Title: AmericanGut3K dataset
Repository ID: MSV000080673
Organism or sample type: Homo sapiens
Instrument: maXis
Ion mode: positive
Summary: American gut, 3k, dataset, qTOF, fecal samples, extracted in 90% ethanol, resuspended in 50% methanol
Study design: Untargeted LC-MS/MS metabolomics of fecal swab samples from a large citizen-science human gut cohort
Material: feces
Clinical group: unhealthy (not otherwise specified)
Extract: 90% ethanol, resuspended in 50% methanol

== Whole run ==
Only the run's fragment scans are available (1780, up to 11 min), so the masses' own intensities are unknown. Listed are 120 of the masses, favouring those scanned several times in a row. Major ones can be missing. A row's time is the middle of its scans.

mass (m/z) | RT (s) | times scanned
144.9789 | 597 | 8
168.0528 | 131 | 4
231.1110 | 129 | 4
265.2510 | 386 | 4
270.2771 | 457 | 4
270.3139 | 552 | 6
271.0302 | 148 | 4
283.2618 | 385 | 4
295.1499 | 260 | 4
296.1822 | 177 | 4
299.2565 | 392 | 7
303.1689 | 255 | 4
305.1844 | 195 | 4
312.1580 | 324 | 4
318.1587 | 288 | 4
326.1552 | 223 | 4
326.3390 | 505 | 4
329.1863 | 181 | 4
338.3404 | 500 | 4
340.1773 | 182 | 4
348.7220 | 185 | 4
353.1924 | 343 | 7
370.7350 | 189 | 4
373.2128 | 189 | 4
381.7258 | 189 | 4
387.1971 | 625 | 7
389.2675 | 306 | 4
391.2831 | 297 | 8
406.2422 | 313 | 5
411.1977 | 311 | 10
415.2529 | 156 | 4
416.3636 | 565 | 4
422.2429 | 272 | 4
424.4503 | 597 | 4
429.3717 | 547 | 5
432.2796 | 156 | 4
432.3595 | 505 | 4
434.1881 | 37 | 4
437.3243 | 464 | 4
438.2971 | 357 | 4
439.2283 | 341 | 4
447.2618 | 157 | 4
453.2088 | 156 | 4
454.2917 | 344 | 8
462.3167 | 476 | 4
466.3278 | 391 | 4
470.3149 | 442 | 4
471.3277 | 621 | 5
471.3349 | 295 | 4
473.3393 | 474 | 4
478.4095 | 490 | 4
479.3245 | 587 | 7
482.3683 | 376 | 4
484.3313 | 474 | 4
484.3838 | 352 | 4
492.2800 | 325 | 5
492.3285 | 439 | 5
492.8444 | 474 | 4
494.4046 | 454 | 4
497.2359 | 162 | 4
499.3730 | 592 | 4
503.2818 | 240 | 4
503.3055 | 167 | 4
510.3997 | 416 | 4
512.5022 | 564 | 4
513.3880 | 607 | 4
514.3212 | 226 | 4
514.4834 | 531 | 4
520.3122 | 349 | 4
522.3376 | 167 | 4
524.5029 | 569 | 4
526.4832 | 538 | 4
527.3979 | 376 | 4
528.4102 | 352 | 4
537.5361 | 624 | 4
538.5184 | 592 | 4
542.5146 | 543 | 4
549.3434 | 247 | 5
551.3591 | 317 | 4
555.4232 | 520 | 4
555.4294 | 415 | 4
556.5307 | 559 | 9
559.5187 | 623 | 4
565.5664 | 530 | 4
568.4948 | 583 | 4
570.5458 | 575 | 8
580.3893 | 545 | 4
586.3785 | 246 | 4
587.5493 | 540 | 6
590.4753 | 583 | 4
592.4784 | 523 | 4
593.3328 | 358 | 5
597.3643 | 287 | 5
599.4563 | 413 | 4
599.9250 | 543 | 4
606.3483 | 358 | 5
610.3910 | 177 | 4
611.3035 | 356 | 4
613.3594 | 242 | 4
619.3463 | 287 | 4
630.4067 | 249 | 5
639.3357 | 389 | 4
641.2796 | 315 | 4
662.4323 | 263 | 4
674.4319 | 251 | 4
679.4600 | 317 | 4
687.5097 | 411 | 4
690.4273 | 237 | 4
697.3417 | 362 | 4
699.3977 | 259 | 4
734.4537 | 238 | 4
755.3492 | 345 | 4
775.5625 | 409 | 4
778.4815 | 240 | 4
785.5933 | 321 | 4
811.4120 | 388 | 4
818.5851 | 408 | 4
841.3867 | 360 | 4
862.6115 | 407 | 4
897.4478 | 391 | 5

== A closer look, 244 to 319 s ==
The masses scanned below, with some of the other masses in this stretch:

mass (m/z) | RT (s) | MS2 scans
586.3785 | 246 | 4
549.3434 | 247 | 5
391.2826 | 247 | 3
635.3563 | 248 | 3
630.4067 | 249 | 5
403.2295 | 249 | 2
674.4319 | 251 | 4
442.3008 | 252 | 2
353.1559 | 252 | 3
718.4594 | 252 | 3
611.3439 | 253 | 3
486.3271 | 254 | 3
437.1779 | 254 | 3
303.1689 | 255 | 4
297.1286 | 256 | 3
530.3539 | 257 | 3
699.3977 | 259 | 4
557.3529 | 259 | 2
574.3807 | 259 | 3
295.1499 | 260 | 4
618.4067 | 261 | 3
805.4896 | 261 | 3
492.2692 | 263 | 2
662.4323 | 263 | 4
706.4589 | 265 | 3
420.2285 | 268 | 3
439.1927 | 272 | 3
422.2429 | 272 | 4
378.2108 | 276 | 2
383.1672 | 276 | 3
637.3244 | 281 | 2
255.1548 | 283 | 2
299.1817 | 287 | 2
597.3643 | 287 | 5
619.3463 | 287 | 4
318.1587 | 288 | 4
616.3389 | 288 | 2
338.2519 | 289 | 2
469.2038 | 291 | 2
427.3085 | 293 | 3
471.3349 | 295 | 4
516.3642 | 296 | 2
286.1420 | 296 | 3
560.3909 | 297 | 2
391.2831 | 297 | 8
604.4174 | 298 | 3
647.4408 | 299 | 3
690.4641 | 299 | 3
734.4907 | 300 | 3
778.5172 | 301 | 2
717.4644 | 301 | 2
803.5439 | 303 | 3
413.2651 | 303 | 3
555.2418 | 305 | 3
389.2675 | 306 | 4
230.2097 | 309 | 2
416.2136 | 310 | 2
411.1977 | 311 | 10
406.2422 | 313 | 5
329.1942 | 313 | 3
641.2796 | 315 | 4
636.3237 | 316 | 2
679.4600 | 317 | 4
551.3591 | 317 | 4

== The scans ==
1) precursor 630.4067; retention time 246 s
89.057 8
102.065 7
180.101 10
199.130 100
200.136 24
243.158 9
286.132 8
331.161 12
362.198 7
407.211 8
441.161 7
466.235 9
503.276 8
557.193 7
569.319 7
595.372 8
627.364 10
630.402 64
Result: Ion formula probably C29H60NO13+. A better scan would help confirm this. Much of the strong signal is not assigned to this ion.

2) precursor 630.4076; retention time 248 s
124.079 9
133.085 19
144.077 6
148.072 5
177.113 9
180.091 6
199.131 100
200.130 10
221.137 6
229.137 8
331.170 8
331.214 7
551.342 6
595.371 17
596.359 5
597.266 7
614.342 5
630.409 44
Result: Ion formula probably C29H60NO13+. A better scan would help confirm this. Much of the strong signal is not assigned to this ion.

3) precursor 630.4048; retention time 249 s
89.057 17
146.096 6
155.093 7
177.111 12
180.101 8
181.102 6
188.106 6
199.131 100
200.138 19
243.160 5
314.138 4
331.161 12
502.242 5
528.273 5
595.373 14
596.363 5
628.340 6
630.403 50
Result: Ion formula probably C29H60NO13+. A better scan would help confirm this. Much of the strong signal is not assigned to this ion.

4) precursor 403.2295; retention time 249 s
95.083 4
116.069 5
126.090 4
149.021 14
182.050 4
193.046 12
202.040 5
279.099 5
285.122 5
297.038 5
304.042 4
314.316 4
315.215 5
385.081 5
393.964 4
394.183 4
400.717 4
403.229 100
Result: Ion formula probably C24H35O3S+. A better scan would help confirm this.

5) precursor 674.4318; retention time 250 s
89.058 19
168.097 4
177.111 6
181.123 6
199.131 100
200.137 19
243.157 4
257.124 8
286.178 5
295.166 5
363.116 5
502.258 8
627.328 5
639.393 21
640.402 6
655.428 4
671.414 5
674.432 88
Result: Ion formula probably C31H64NO14+. A better scan would help confirm this. Much of the strong signal is not assigned to this ion.

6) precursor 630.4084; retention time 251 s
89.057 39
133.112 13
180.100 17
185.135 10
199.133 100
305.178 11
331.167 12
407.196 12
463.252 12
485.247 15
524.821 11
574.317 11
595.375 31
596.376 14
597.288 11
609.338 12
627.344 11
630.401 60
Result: Ion formula probably C29H60NO13+. A better scan would help confirm this.

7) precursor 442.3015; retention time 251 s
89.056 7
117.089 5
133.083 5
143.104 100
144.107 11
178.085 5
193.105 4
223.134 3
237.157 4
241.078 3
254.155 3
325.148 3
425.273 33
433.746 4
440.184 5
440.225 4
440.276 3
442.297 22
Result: Ion formula probably C20H44NO9+. This ion alone may not settle the call. Much of the strong signal is not assigned to this ion.

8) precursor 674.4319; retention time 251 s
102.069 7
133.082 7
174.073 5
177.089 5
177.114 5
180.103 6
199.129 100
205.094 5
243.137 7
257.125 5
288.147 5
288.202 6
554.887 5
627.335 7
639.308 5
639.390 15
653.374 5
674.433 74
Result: Ion formula probably C31H64NO14+. A better scan would help confirm this. Much of the strong signal is not assigned to this ion.

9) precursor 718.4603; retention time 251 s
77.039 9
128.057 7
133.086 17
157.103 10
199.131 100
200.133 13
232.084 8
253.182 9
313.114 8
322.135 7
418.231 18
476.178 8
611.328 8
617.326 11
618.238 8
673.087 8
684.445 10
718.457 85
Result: Ion formula probably C33H68NO15+. A better scan would help confirm this. Confidence 0.81.
Annotated peaks: 718.457 = precursor; 199.131 = C11H19O3+

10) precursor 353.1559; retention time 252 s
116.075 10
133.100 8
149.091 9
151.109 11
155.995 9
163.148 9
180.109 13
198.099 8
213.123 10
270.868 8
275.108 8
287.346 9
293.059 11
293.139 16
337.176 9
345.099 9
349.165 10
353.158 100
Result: Ion formula C16H26NaO7+; adduct and structure open. A better scan would help confirm this.

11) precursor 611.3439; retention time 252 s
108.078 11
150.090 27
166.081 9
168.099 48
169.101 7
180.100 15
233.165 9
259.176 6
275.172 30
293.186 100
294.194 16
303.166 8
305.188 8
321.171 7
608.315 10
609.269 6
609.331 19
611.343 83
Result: Ion C33H47N4O7+, likely [M+H]+ of C33H46N4O7; structure open. Confidence 0.79. Likely class: Tetrapyrroles and derivatives.
Annotated peaks: 611.343 = precursor; 321.171 = C19H21N4O+; 303.166 = C12H23N4O5+; 294.194 = C19H24N3+; 293.186 = C16H25N2O3+; 259.176 = C11H23N4O3+; 233.165 = C14H21N2O+; 168.099 = C7H12N4O+•; 166.081 = C4H12N3O4+; 150.090 = C7H10N4+•

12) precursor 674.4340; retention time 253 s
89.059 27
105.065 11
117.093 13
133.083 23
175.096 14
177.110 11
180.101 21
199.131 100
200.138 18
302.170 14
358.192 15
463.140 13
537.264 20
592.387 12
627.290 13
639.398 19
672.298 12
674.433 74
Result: Ion formula probably C31H64NO14+. A better scan would help confirm this. Much of the strong signal is not assigned to this ion.

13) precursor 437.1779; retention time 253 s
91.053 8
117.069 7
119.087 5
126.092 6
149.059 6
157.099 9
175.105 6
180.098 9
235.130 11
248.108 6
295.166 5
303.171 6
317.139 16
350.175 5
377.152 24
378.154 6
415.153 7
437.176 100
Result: Ion formula C20H30NaO9+; adduct and structure open. A better scan would help confirm this.

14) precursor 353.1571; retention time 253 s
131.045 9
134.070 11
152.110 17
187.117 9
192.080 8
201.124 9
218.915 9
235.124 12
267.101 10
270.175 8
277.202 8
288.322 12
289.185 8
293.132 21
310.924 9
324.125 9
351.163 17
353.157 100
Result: Ion formula probably C16H26NaO7+.

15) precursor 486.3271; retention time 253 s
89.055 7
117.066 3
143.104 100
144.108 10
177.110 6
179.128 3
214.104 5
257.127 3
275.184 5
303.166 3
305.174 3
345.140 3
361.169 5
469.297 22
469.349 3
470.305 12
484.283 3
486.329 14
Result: Ion formula probably C22H48NO10+. This ion alone may not settle the call. Much of the strong signal is not assigned to this ion.

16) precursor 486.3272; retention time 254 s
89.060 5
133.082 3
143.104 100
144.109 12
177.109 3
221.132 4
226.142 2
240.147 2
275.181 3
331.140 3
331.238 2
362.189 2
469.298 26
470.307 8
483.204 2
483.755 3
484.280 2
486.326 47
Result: Ion formula probably C22H48NO10+. This ion alone may not settle the call. Much of the strong signal is not assigned to this ion.

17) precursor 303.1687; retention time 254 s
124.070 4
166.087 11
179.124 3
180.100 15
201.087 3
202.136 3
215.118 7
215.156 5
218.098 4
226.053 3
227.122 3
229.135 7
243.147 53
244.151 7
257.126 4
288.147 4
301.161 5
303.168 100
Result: Ion formula probably C17H23N2O3+. A better scan would help confirm this.

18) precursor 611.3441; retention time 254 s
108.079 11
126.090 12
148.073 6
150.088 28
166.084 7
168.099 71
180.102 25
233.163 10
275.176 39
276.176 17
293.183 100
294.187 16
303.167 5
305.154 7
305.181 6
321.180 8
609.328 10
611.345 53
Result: Ion C33H47N4O7+, likely [M+H]+ of C33H46N4O7; structure open. Confidence 0.81. Likely class: Tetrapyrroles and derivatives.
Annotated peaks: 611.345 = precursor; 321.180 = C17H25N2O4+; 305.181 = C12H25N4O5+; 305.154 = C21H21O2+; 276.176 = C20H22N+; 275.176 = C16H23N2O2+; 233.163 = C14H21N2O+; 180.102 = C10H14NO2+; 168.099 = C7H12N4O+•

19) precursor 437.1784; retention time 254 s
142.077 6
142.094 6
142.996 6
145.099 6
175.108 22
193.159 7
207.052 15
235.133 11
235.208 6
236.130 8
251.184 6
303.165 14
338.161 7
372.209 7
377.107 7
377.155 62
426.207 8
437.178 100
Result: Ion formula probably C20H30NaO9+. Confidence 0.82.
Annotated peaks: 437.178 = precursor; 377.155 = C18H26NaO7+ (loss of C2H4O2); 251.184 = C12H27O5+; 235.133 = C14H19O3+; 193.159 = C13H21O+; 175.108 = C10H16NaO+

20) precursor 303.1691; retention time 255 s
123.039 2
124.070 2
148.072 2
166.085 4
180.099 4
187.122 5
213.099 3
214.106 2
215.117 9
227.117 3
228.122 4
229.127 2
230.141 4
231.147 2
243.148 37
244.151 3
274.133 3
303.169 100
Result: Ion C17H23N2O3+, likely [M+H]+ of C17H22N2O3; structure open. A better scan would help confirm this. Confidence 0.84.
Chance of each structure for C17H22N2O3 [M+H]+: CCC1=C(C)C(=O)NC1=Cc1[nH]c(C)c(CCC(=O)O)c1C: 0.13; CCC1=C(CC)C(=Cc2[nH]cc(CCC(=O)O)c2C)NC1=O: 0.07; CCC1=C(C)C(=Cc2[nH]cc(CCC(=O)OC)c2C)NC1=O: 0.05; CCC1=C(C)C(=O)NC1=Cc1cc(C)c(CCCC(=O)O)[nH]1: 0.03; something else: 0.72
Annotated peaks: 243.148 = C15H19N2O+ (loss of C2H4O2); 230.141 = C14H18N2O+•; 227.117 = C14H15N2O+ (loss of C3H8O2); 215.117 = C13H15N2O+ (loss of C4H8O2); 187.122 = C12H15N2+; 166.085 = C9H12NO2+

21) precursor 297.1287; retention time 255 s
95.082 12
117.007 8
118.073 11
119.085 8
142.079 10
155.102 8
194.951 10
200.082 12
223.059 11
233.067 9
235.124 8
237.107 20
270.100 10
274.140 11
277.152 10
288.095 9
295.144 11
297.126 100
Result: Neutral losses: C2H4O2 to 237.107. By mass alone: 119.085 C9H11+.

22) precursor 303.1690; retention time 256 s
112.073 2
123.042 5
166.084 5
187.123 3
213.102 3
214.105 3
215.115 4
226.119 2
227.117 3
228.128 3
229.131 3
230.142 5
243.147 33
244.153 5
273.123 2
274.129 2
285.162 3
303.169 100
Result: Ion C17H23N2O3+, likely [M+H]+ of C17H22N2O3; structure open. A better scan would help confirm this. Confidence 0.86.
Chance of each structure for C17H22N2O3 [M+H]+: CCC1=C(C)C(=O)NC1=Cc1[nH]c(C)c(CCC(=O)O)c1C: 0.13; CCC1=C(CC)C(=Cc2[nH]cc(CCC(=O)O)c2C)NC1=O: 0.07; CCC1=C(C)C(=Cc2[nH]cc(CCC(=O)OC)c2C)NC1=O: 0.05; CCC1=C(C)C(=O)NC1=Cc1cc(C)c(CCCC(=O)O)[nH]1: 0.03; something else: 0.72
Annotated peaks: 303.169 = precursor; 273.123 = C15H17N2O3+ (loss of C2H6); 243.147 = C15H19N2O+ (loss of C2H4O2); 230.142 = C14H18N2O+•; 227.117 = C14H15N2O+ (loss of C3H8O2); 213.102 = C13H13N2O+ (loss of C4H10O2); 187.123 = C12H15N2+

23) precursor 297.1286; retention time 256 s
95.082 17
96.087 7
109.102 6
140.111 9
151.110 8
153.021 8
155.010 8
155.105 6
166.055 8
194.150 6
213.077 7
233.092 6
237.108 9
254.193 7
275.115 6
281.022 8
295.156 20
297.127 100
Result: Neutral losses: C2H4O2 to 237.108. By mass alone: 109.102 C8H13+.

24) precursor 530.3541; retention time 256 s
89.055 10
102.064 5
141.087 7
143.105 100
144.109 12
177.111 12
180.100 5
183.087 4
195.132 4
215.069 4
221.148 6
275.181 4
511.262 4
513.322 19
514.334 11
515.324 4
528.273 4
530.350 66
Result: Ion formula C24H52NO11+; adduct and structure open. A better scan would help confirm this. Much of the strong signal is not assigned to this ion.

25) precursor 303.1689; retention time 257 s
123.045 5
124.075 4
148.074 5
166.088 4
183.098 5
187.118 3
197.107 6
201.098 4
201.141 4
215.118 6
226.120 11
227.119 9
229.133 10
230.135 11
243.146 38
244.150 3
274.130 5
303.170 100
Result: Ion formula C17H23N2O3+; adduct and structure open. A better scan would help confirm this.

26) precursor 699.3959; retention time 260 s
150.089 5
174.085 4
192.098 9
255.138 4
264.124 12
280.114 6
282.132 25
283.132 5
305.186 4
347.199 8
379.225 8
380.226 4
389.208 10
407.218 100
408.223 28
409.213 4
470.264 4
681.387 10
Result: Tentative formulas, best first: C37H55N4O9+ 0.14.

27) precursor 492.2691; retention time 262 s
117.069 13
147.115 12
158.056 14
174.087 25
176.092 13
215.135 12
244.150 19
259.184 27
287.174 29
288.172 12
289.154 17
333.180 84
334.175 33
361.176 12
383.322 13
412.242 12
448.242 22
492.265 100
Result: By mass alone: 117.069 C9H9+.

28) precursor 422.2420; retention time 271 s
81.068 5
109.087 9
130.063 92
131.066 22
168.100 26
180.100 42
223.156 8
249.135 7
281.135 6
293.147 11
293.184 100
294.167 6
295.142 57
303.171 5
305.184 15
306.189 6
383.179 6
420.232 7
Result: Ion C25H32N3O3+, likely [M+H]+ of C25H31N3O3; structure open. A better scan would help confirm this. Confidence 0.84.
Annotated peaks: 305.184 = C17H25N2O3+; 303.171 = C17H23N2O3+; 295.142 = C18H19N2O2+; 293.184 = C16H25N2O3+

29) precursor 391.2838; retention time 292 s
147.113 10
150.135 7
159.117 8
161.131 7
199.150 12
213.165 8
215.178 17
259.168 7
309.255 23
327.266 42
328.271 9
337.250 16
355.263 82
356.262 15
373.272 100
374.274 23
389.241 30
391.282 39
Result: Ion formula C24H39O4+; adduct and structure open. Confidence 1.00.
Annotated peaks: 391.282 = precursor; 373.272 = C24H37O3+ (loss of H2O); 355.263 = C24H35O2+ (loss of 2 H2O); 337.250 = C24H33O+ (loss of 3 H2O); 327.266 = C23H35O+ (loss of CH2O2 + H2O); 309.255 = C23H33+; 259.168 = C17H23O2+; 215.178 = C16H23+; 213.165 = C16H21+; 161.131 = C12H17+; 159.117 = C12H15+

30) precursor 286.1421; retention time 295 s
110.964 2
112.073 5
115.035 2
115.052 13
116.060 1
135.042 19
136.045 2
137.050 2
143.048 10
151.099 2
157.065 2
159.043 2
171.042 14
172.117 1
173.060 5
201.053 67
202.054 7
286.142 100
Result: Ion formula C17H20NO3+; adduct and structure open. A better scan would help confirm this.

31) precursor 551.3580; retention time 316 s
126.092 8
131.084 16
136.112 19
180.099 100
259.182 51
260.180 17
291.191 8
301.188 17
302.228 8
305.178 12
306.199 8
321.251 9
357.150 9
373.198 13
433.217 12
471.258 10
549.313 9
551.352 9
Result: By mass alone: 136.112 C9H14N+, 126.092 C7H12NO+.

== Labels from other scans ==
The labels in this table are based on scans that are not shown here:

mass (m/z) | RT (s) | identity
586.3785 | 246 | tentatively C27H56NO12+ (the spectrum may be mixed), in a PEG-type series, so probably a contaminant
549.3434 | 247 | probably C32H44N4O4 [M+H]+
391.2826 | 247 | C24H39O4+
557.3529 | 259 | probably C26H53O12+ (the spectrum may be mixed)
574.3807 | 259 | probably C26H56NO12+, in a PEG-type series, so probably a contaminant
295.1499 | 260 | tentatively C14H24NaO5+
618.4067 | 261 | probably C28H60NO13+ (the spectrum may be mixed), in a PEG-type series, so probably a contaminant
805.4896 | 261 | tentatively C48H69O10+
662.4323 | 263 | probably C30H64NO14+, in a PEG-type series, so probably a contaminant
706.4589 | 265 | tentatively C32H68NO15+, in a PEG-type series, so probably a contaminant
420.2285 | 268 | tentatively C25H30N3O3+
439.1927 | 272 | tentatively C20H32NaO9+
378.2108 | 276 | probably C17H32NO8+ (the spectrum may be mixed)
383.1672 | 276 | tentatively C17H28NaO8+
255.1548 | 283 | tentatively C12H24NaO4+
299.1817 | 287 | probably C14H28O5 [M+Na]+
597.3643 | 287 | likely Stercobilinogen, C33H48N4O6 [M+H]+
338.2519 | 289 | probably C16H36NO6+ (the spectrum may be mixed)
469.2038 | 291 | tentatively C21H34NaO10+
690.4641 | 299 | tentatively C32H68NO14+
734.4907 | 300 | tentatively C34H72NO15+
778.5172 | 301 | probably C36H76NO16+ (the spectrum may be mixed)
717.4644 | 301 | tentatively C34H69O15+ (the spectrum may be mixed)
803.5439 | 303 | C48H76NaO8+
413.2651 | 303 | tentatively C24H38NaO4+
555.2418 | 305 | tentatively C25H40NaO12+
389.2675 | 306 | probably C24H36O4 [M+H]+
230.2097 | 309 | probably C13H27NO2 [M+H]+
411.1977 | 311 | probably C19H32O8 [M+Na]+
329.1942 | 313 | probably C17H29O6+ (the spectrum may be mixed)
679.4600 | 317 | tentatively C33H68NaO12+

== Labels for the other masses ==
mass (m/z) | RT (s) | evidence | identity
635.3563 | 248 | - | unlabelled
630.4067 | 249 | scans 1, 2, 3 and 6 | tentatively C29H60NO13+ (the spectrum may be mixed), in a PEG-type series, so probably a contaminant
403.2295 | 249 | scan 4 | tentatively C24H35O3S+
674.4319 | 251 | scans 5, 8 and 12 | tentatively C31H64NO14+ (the spectrum may be mixed), in a PEG-type series, so probably a contaminant
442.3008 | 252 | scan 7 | tentatively C20H44NO9+ (the spectrum may be mixed), in a PEG-type series, so probably a contaminant
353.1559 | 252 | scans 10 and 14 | probably C16H26NaO7+
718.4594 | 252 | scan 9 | tentatively C33H68NO15+, in a PEG-type series, so probably a contaminant
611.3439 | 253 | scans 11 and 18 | probably C33H46N4O7 [M+H]+
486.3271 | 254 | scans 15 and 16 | tentatively C22H48NO10+ (the spectrum may be mixed), in a PEG-type series, so probably a contaminant
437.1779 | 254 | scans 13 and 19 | probably C20H30NaO9+
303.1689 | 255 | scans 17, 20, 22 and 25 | probably C17H22N2O3 [M+H]+
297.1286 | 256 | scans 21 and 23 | unlabelled
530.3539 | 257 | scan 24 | probably C24H52NO11+ (the spectrum may be mixed), in a PEG-type series, so probably a contaminant
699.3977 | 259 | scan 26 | unlabelled
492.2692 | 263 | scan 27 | unlabelled
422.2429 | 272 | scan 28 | probably C25H31N3O3 [M+H]+
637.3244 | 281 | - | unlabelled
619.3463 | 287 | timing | probably [M+Na]+ of the molecule that gives 597.3643 (likely Stercobilinogen)
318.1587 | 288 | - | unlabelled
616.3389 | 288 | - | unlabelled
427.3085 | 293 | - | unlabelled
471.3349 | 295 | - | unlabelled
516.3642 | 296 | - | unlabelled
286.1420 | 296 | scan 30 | probably C17H20NO3+
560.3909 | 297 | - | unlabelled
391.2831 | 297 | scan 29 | C24H39O4+
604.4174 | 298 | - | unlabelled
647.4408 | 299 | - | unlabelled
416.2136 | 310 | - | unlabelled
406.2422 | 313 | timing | probably [M+NH4]+ of the molecule that gives 411.1977 (C19H32O8)
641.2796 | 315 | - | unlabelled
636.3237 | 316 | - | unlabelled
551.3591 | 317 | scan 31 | unlabelled

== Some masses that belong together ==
- At 287 s, 2 masses probably come from one molecule, likely Stercobilinogen (C33H48N4O6): 597.3643 [M+H]+ and 619.3463 [M+Na]+.
- At 311 s, 2 masses probably come from one molecule, C19H32O8: 411.1977 [M+Na]+ and 406.2422 [M+NH4]+.